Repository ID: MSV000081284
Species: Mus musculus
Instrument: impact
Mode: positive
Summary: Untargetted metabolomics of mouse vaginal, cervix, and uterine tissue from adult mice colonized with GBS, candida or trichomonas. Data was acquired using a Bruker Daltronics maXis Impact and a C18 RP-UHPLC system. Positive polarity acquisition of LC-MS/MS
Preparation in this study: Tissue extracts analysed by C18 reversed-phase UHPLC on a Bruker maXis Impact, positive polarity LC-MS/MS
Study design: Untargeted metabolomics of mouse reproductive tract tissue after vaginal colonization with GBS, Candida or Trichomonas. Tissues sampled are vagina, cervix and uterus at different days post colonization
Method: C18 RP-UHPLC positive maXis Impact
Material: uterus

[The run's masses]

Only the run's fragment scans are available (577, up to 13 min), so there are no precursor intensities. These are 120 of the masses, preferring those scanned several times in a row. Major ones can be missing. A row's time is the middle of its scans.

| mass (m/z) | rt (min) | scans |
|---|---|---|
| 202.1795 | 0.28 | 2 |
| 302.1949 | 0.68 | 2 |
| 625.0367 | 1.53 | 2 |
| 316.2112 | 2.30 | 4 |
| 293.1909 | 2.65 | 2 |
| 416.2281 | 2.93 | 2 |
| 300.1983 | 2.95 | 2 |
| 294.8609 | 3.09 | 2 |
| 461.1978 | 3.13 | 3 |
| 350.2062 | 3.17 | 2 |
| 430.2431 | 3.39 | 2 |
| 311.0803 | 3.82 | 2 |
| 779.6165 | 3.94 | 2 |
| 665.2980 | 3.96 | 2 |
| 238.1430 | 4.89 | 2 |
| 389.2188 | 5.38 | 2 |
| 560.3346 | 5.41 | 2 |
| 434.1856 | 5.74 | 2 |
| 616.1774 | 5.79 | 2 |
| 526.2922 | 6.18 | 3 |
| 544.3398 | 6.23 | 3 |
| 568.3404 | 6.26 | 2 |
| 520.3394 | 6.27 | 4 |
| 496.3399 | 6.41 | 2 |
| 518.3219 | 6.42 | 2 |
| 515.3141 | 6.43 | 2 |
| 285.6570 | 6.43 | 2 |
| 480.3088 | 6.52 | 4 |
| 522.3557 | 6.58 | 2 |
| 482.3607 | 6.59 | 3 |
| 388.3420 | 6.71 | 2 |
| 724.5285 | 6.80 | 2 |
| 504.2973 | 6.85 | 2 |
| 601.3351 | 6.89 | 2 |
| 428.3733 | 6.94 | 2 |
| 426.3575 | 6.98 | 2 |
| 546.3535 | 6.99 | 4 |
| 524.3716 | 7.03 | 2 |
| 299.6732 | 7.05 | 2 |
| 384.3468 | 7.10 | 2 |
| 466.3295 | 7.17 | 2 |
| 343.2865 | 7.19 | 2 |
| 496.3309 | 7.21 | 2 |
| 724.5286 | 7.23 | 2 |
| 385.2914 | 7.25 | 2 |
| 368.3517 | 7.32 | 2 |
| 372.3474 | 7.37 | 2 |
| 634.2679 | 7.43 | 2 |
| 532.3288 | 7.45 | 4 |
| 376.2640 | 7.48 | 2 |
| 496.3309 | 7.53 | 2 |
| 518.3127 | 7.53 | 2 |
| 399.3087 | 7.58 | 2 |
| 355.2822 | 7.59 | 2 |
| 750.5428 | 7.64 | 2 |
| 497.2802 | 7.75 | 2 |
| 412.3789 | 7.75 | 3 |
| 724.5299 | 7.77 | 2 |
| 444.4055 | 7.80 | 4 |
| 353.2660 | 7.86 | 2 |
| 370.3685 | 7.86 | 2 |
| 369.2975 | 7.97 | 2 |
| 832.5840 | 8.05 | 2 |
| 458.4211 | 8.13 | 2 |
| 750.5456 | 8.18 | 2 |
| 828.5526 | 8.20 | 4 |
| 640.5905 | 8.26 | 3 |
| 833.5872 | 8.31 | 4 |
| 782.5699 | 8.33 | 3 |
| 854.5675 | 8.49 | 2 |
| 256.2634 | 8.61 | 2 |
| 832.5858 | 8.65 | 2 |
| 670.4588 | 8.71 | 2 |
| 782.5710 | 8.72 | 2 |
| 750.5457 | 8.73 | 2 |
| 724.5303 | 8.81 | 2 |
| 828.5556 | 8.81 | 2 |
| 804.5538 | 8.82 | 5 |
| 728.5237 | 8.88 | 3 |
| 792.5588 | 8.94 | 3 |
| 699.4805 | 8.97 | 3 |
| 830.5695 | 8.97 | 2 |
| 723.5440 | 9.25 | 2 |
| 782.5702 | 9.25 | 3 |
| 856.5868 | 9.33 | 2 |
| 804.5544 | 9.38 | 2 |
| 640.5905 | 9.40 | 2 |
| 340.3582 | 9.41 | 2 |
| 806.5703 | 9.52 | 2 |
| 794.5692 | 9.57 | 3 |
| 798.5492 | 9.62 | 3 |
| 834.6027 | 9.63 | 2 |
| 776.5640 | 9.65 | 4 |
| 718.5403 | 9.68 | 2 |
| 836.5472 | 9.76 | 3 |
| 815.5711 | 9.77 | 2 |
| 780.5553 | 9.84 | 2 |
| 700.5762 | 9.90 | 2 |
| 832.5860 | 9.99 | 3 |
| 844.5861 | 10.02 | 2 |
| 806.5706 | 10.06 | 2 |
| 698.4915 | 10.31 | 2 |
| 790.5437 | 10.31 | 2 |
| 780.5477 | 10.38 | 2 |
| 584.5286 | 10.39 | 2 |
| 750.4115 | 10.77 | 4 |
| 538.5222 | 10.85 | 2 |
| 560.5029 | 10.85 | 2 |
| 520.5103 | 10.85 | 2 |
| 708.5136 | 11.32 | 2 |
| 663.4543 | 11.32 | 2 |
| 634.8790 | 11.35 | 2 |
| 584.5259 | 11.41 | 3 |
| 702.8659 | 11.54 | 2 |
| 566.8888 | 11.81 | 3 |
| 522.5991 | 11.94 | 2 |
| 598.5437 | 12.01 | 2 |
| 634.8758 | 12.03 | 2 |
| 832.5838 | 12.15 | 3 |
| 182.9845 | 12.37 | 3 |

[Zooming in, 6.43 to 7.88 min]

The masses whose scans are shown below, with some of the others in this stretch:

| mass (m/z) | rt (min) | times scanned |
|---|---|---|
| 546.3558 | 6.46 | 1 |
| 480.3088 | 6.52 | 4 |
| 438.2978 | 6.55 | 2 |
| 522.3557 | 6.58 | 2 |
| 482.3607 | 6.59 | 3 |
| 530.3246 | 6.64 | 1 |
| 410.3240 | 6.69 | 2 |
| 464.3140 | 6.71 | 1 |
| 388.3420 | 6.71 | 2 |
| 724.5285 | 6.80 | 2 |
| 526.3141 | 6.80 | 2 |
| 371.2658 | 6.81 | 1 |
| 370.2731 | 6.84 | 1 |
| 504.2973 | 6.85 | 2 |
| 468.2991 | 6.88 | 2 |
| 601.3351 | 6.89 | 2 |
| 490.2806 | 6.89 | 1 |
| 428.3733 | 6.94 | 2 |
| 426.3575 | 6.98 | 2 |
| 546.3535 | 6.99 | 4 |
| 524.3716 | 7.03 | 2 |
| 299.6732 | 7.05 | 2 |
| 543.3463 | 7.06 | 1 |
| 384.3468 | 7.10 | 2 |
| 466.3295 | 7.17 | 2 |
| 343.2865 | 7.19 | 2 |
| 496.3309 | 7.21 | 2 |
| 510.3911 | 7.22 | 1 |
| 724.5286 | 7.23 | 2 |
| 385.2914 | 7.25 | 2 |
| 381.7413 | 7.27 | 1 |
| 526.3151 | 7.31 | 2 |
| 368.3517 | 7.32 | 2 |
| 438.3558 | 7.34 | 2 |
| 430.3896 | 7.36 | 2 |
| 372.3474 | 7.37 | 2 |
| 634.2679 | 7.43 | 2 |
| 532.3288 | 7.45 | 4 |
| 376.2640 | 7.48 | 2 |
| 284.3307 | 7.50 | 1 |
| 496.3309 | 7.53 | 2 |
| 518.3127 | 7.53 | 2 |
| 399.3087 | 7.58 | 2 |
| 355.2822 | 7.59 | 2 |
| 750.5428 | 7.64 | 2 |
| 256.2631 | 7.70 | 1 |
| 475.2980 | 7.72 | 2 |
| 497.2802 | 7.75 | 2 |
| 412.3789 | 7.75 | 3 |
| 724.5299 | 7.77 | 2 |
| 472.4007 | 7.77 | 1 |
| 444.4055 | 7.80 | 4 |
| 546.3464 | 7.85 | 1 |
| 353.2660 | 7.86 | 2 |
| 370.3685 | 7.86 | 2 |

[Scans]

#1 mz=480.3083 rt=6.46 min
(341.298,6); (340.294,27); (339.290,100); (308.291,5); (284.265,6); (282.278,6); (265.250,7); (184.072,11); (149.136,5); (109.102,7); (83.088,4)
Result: Composition C23H47NO7P+; not identified further. Likely class: Glycerophospholipids.

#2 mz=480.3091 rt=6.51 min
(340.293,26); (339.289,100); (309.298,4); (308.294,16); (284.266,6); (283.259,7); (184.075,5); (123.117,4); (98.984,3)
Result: [M+H]+ of LPE 18:1, C23H46NO7P (rule-based lipid annotation).

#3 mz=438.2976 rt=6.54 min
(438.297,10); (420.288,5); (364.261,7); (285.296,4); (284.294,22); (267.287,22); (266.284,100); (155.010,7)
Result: C21H44NO6P, seen as [M+H]+: LPE O-16:1. Belongs to ether lysophosphatidylethanolamine.

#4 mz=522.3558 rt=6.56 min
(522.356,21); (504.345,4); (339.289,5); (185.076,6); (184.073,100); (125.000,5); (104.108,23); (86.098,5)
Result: [M+H]+ of LPC 18:1, C26H52NO7P (rule-based lipid annotation).

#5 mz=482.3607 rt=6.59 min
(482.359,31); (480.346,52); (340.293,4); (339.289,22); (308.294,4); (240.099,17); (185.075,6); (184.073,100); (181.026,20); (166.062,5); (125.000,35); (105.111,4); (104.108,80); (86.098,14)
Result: [M+H]+ of C24H52NO6P. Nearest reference: LPC O-16:0; the fit is partial. Compound class: ether lysophosphatidylcholine.

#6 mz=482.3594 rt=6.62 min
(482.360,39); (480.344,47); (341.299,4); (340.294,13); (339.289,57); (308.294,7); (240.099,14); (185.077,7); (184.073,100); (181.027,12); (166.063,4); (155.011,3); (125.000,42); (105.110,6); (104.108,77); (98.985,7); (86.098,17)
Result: [M+H]+ of C24H52NO6P. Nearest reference: LPC O-16:0; the fit is partial. Belongs to ether lysophosphatidylcholine.

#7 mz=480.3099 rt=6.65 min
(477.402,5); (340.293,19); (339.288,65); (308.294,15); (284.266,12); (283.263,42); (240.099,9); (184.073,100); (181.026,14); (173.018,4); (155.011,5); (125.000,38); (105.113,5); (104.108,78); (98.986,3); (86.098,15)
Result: Composition C23H47NO7P+; not identified further. Likely class: Glycerophospholipids.

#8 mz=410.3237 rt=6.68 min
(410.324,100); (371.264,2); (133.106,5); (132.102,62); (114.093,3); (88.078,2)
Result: Tentative composition C22H45NNaO4+.
Ranked candidates for C22H45NO4 [M+Na]+: 2-[bis(2-hydroxyethyl)amino]ethyl hexadecanoate, CCCCCCCCCCCCCCCC(=O)OCCN(CCO)CCO 0.46 | not listed 0.54

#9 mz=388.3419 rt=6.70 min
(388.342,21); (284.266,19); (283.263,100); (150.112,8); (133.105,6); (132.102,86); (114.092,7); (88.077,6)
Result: [M+H]+ of C22H45NO4; probably 2-[bis(2-hydroxyethyl)amino]ethyl hexadecanoate, CCCCCCCCCCCCCCCC(=O)OCCN(CCO)CCO or a near isomer. Likely class: Fatty Acyls.

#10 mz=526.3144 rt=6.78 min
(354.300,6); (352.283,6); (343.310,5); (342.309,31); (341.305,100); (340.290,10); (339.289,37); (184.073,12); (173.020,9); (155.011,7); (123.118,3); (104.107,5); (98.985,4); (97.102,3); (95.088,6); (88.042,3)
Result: A weak lead: LPS 18:0, C24H48NO9P, [M+H]+.

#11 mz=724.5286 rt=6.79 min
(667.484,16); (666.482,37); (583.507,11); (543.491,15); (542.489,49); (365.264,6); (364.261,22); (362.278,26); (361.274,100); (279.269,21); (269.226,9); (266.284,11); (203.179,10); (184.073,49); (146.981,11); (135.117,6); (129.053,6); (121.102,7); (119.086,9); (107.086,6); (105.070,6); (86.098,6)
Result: Composition C41H75NO7P+; not identified further. Likely class: Glycerophospholipids.

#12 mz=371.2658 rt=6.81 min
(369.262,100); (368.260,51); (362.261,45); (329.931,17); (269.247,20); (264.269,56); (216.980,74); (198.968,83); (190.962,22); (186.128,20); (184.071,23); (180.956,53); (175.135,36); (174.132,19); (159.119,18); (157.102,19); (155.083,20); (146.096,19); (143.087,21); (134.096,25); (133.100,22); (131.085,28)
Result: Small ions: 157.102 C12H13+, 143.087 C11H11+.

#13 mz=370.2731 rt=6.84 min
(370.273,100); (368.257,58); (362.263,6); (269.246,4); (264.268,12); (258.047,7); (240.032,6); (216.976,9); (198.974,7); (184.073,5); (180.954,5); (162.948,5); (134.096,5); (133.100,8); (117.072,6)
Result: Tentative composition C24H36NO2+. This scan alone may not settle the call.

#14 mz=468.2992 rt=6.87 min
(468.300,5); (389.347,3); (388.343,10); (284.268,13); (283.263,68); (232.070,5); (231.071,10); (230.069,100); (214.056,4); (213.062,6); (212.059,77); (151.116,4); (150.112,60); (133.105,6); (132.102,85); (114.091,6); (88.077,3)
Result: C22H46NO7S+; most likely C22H45NO7S as [M+H]+. No structure assigned.
Ranked candidates for C22H45NO7S [M+H]+: CCCCCCCCCCCCCCCC(=O)OCCN(CCO)CCOS(=O)(=O)O (in silico) 0.22 | not listed 0.78

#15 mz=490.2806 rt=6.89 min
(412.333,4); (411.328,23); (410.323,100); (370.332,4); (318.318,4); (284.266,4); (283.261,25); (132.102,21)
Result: Comes out with scan 14, and together they fit one molecule, C22H45NO7S, as [M+H]+ there and [M+Na]+ here. That would make the ion C22H45NNaO7S+.
Ranked candidates for C22H45NO7S [M+Na]+: CCCCCCCCCCCCCCCC(=O)OCCN(CCO)CCOS(=O)(=O)O (in silico) 0.20 | not listed 0.80

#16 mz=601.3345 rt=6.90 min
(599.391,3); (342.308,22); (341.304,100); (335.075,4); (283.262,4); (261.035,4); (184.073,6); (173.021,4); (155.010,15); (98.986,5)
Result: Likely the lipid LPI 18:0 (C27H53O12P, [M+H]+).

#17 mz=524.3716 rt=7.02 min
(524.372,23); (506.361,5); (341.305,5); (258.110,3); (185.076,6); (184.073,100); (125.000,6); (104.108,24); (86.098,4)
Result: LPC 18:0, C26H54NO7P, [M+H]+; lysophosphatidylcholine by its class-specific fragments.

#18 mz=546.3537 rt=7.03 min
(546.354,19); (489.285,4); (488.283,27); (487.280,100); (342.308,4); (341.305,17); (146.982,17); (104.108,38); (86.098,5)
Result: Comes out with scan 17, and together they fit one molecule, C26H54NO7P, as [M+H]+ there and [M+Na]+ here. Lipid LPC 18:0 (C26H54NO7P, [M+Na]+), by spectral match. Compound class: lysophosphatidylcholine.

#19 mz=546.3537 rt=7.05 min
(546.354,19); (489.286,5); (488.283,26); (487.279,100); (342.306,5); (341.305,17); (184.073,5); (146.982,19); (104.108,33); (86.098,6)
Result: Appears at about the same time as scan 17, and the two masses fit one molecule, C26H54NO7P, as [M+H]+ there and [M+Na]+ here. [M+Na]+ of LPC 18:0, C26H54NO7P; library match, given at the level the spectrum supports. Belongs to lysophosphatidylcholine.

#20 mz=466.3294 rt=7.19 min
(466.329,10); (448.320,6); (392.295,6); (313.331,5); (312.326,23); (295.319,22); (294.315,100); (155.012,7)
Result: C23H49NO6P+; most likely C23H48NO6P as [M+H]+. No structure assigned. Likely class: Glycerophospholipids.
Ranked candidates for C23H48NO6P [M+H]+: CCCCCCCCC=CCCCCCCCCNCCOP(=O)(O)OCC(O)CO (in silico) 0.09 | not listed 0.91

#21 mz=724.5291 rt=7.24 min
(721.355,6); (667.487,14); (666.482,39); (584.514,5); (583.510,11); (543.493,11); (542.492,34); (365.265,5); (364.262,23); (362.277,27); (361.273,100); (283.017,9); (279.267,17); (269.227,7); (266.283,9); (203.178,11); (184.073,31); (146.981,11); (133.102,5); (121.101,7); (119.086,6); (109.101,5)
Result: Composition C41H75NO7P+; not identified further. Likely class: Glycerophospholipids.

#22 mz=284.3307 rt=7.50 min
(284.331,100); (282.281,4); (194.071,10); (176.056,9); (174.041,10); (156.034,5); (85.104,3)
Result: Tentative composition C19H42N+. This scan alone may not settle the call.

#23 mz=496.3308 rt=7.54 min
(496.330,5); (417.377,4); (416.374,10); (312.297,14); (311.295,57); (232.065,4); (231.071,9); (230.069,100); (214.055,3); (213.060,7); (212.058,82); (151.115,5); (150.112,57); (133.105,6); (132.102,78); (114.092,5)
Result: C24H50NO7S+; most likely C24H49NO7S as [M+H]+. No structure assigned.
Ranked candidates for C24H49NO7S [M+H]+: CCCCCCCCCCCCCCCCCC(=O)OCCN(CCO)CCOS(=O)(=O)O (in silico) 0.21 | not listed 0.79

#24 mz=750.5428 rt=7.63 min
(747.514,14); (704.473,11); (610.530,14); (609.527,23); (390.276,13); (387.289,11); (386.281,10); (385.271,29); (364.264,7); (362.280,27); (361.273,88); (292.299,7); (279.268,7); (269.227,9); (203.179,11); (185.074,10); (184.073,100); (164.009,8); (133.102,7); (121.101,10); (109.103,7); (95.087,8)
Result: Composition C43H77NO7P+; not identified further. Likely class: Glycerophospholipids.

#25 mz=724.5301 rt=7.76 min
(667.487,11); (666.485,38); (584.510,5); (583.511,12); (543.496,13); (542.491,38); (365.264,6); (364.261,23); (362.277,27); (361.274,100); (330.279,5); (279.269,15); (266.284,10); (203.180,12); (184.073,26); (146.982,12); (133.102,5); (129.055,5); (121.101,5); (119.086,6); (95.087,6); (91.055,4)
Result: Composition C41H75NO7P+; not identified further. Likely class: Glycerophospholipids.

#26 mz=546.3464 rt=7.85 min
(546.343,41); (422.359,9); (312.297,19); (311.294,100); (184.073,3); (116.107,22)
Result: Tentative formulas, best first: C28H54NO5P2+, score 0.08.

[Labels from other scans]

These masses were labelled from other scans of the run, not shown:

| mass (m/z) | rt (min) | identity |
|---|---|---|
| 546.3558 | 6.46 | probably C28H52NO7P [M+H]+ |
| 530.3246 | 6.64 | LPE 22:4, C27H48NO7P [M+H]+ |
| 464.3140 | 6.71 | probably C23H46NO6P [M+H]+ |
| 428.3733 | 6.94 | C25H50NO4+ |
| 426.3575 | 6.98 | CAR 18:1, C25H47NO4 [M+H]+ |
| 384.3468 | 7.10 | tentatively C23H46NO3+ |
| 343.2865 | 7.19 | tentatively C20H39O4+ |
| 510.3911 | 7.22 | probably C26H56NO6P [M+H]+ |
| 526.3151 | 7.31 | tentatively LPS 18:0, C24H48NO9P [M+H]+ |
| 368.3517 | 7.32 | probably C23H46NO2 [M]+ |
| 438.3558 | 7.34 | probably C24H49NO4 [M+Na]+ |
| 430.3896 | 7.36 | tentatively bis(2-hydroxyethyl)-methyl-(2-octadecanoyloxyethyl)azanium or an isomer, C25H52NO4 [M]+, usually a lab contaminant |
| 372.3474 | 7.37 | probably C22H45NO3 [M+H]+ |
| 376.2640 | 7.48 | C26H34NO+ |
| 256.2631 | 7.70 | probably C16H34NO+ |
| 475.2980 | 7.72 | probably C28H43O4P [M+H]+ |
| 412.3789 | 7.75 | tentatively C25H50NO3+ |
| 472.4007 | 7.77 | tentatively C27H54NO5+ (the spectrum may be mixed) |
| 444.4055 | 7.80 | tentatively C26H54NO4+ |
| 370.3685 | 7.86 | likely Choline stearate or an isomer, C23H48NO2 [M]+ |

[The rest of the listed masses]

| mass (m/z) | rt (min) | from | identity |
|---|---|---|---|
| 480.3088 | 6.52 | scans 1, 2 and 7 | LPE 18:1, C23H46NO7P [M+H]+ |
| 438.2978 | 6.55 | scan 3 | putatively LPE O-16:1, C21H44NO6P [M+H]+ |
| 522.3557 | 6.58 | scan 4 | LPC 18:1, C26H52NO7P [M+H]+ |
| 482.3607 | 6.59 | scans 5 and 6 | tentatively LPC O-16:0 or an isomer, C24H52NO6P [M+H]+ |
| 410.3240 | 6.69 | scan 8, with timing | probably [M+Na]+ of the molecule that gives 388.3420 (C22H45NO4), usually a lab contaminant |
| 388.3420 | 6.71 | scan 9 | likely 2-[bis(2-hydroxyethyl)amino]ethyl hexadecanoate or an isomer, C22H45NO4 [M+H]+, usually a lab contaminant |
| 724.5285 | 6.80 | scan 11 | C41H75NO7P+ |
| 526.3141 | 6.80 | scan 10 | tentatively LPS 18:0, C24H48NO9P [M+H]+ |
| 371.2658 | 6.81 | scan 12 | no label |
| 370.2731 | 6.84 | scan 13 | tentatively C24H36NO2+ |
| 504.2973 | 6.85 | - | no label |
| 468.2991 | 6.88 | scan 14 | probably C22H45NO7S [M+H]+ |
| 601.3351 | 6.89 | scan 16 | likely LPI 18:0, C27H53O12P [M+H]+ |
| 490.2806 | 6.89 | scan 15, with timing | probably [M+Na]+ of the molecule that gives 468.2991 (C22H45NO7S) |
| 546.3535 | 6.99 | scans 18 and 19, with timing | probably [M+Na]+ of the molecule that gives 524.3716 (LPC 18:0) |
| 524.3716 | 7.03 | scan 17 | LPC 18:0, C26H54NO7P [M+H]+ |
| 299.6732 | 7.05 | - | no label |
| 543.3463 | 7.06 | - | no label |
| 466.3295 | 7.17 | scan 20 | probably C23H48NO6P [M+H]+ |
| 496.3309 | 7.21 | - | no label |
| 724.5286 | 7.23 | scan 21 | C41H75NO7P+ |
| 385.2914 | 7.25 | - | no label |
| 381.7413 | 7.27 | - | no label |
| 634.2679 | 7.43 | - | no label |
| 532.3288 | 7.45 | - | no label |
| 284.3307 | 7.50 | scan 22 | tentatively C19H42N+ |
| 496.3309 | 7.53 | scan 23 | probably C24H49NO7S [M+H]+ |
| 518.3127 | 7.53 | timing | probably [M+Na]+ of the molecule that gives 496.3309 (C24H49NO7S) |
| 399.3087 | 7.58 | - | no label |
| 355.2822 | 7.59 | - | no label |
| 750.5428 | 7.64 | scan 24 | C43H77NO7P+ |
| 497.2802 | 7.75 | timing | probably [M+Na]+ of the molecule that gives 475.2980 (C28H43O4P) |
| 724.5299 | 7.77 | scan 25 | C41H75NO7P+ |
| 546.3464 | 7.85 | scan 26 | no label |
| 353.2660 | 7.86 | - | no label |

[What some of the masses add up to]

- At 6.71 min, 2 masses probably come from one molecule, likely 2-[bis(2-hydroxyethyl)amino]ethyl hexadecanoate or an isomer (C22H45NO4), usually a lab contaminant: 388.3420 [M+H]+ and 410.3240 [M+Na]+.
- At 6.88 min, 2 masses probably come from one molecule, C22H45NO7S: 468.2991 [M+H]+ and 490.2806 [M+Na]+.
- At 7.03 min, 2 masses probably come from one molecule, LPC 18:0 (C26H54NO7P): 524.3716 [M+H]+ and 546.3535 [M+Na]+.
- At 7.53 min, 2 masses probably come from one molecule, C24H49NO7S: 496.3309 [M+H]+ and 518.3127 [M+Na]+.
- At 7.72 min, 2 masses probably come from one molecule, C28H43O4P: 475.2980 [M+H]+ and 497.2802 [M+Na]+.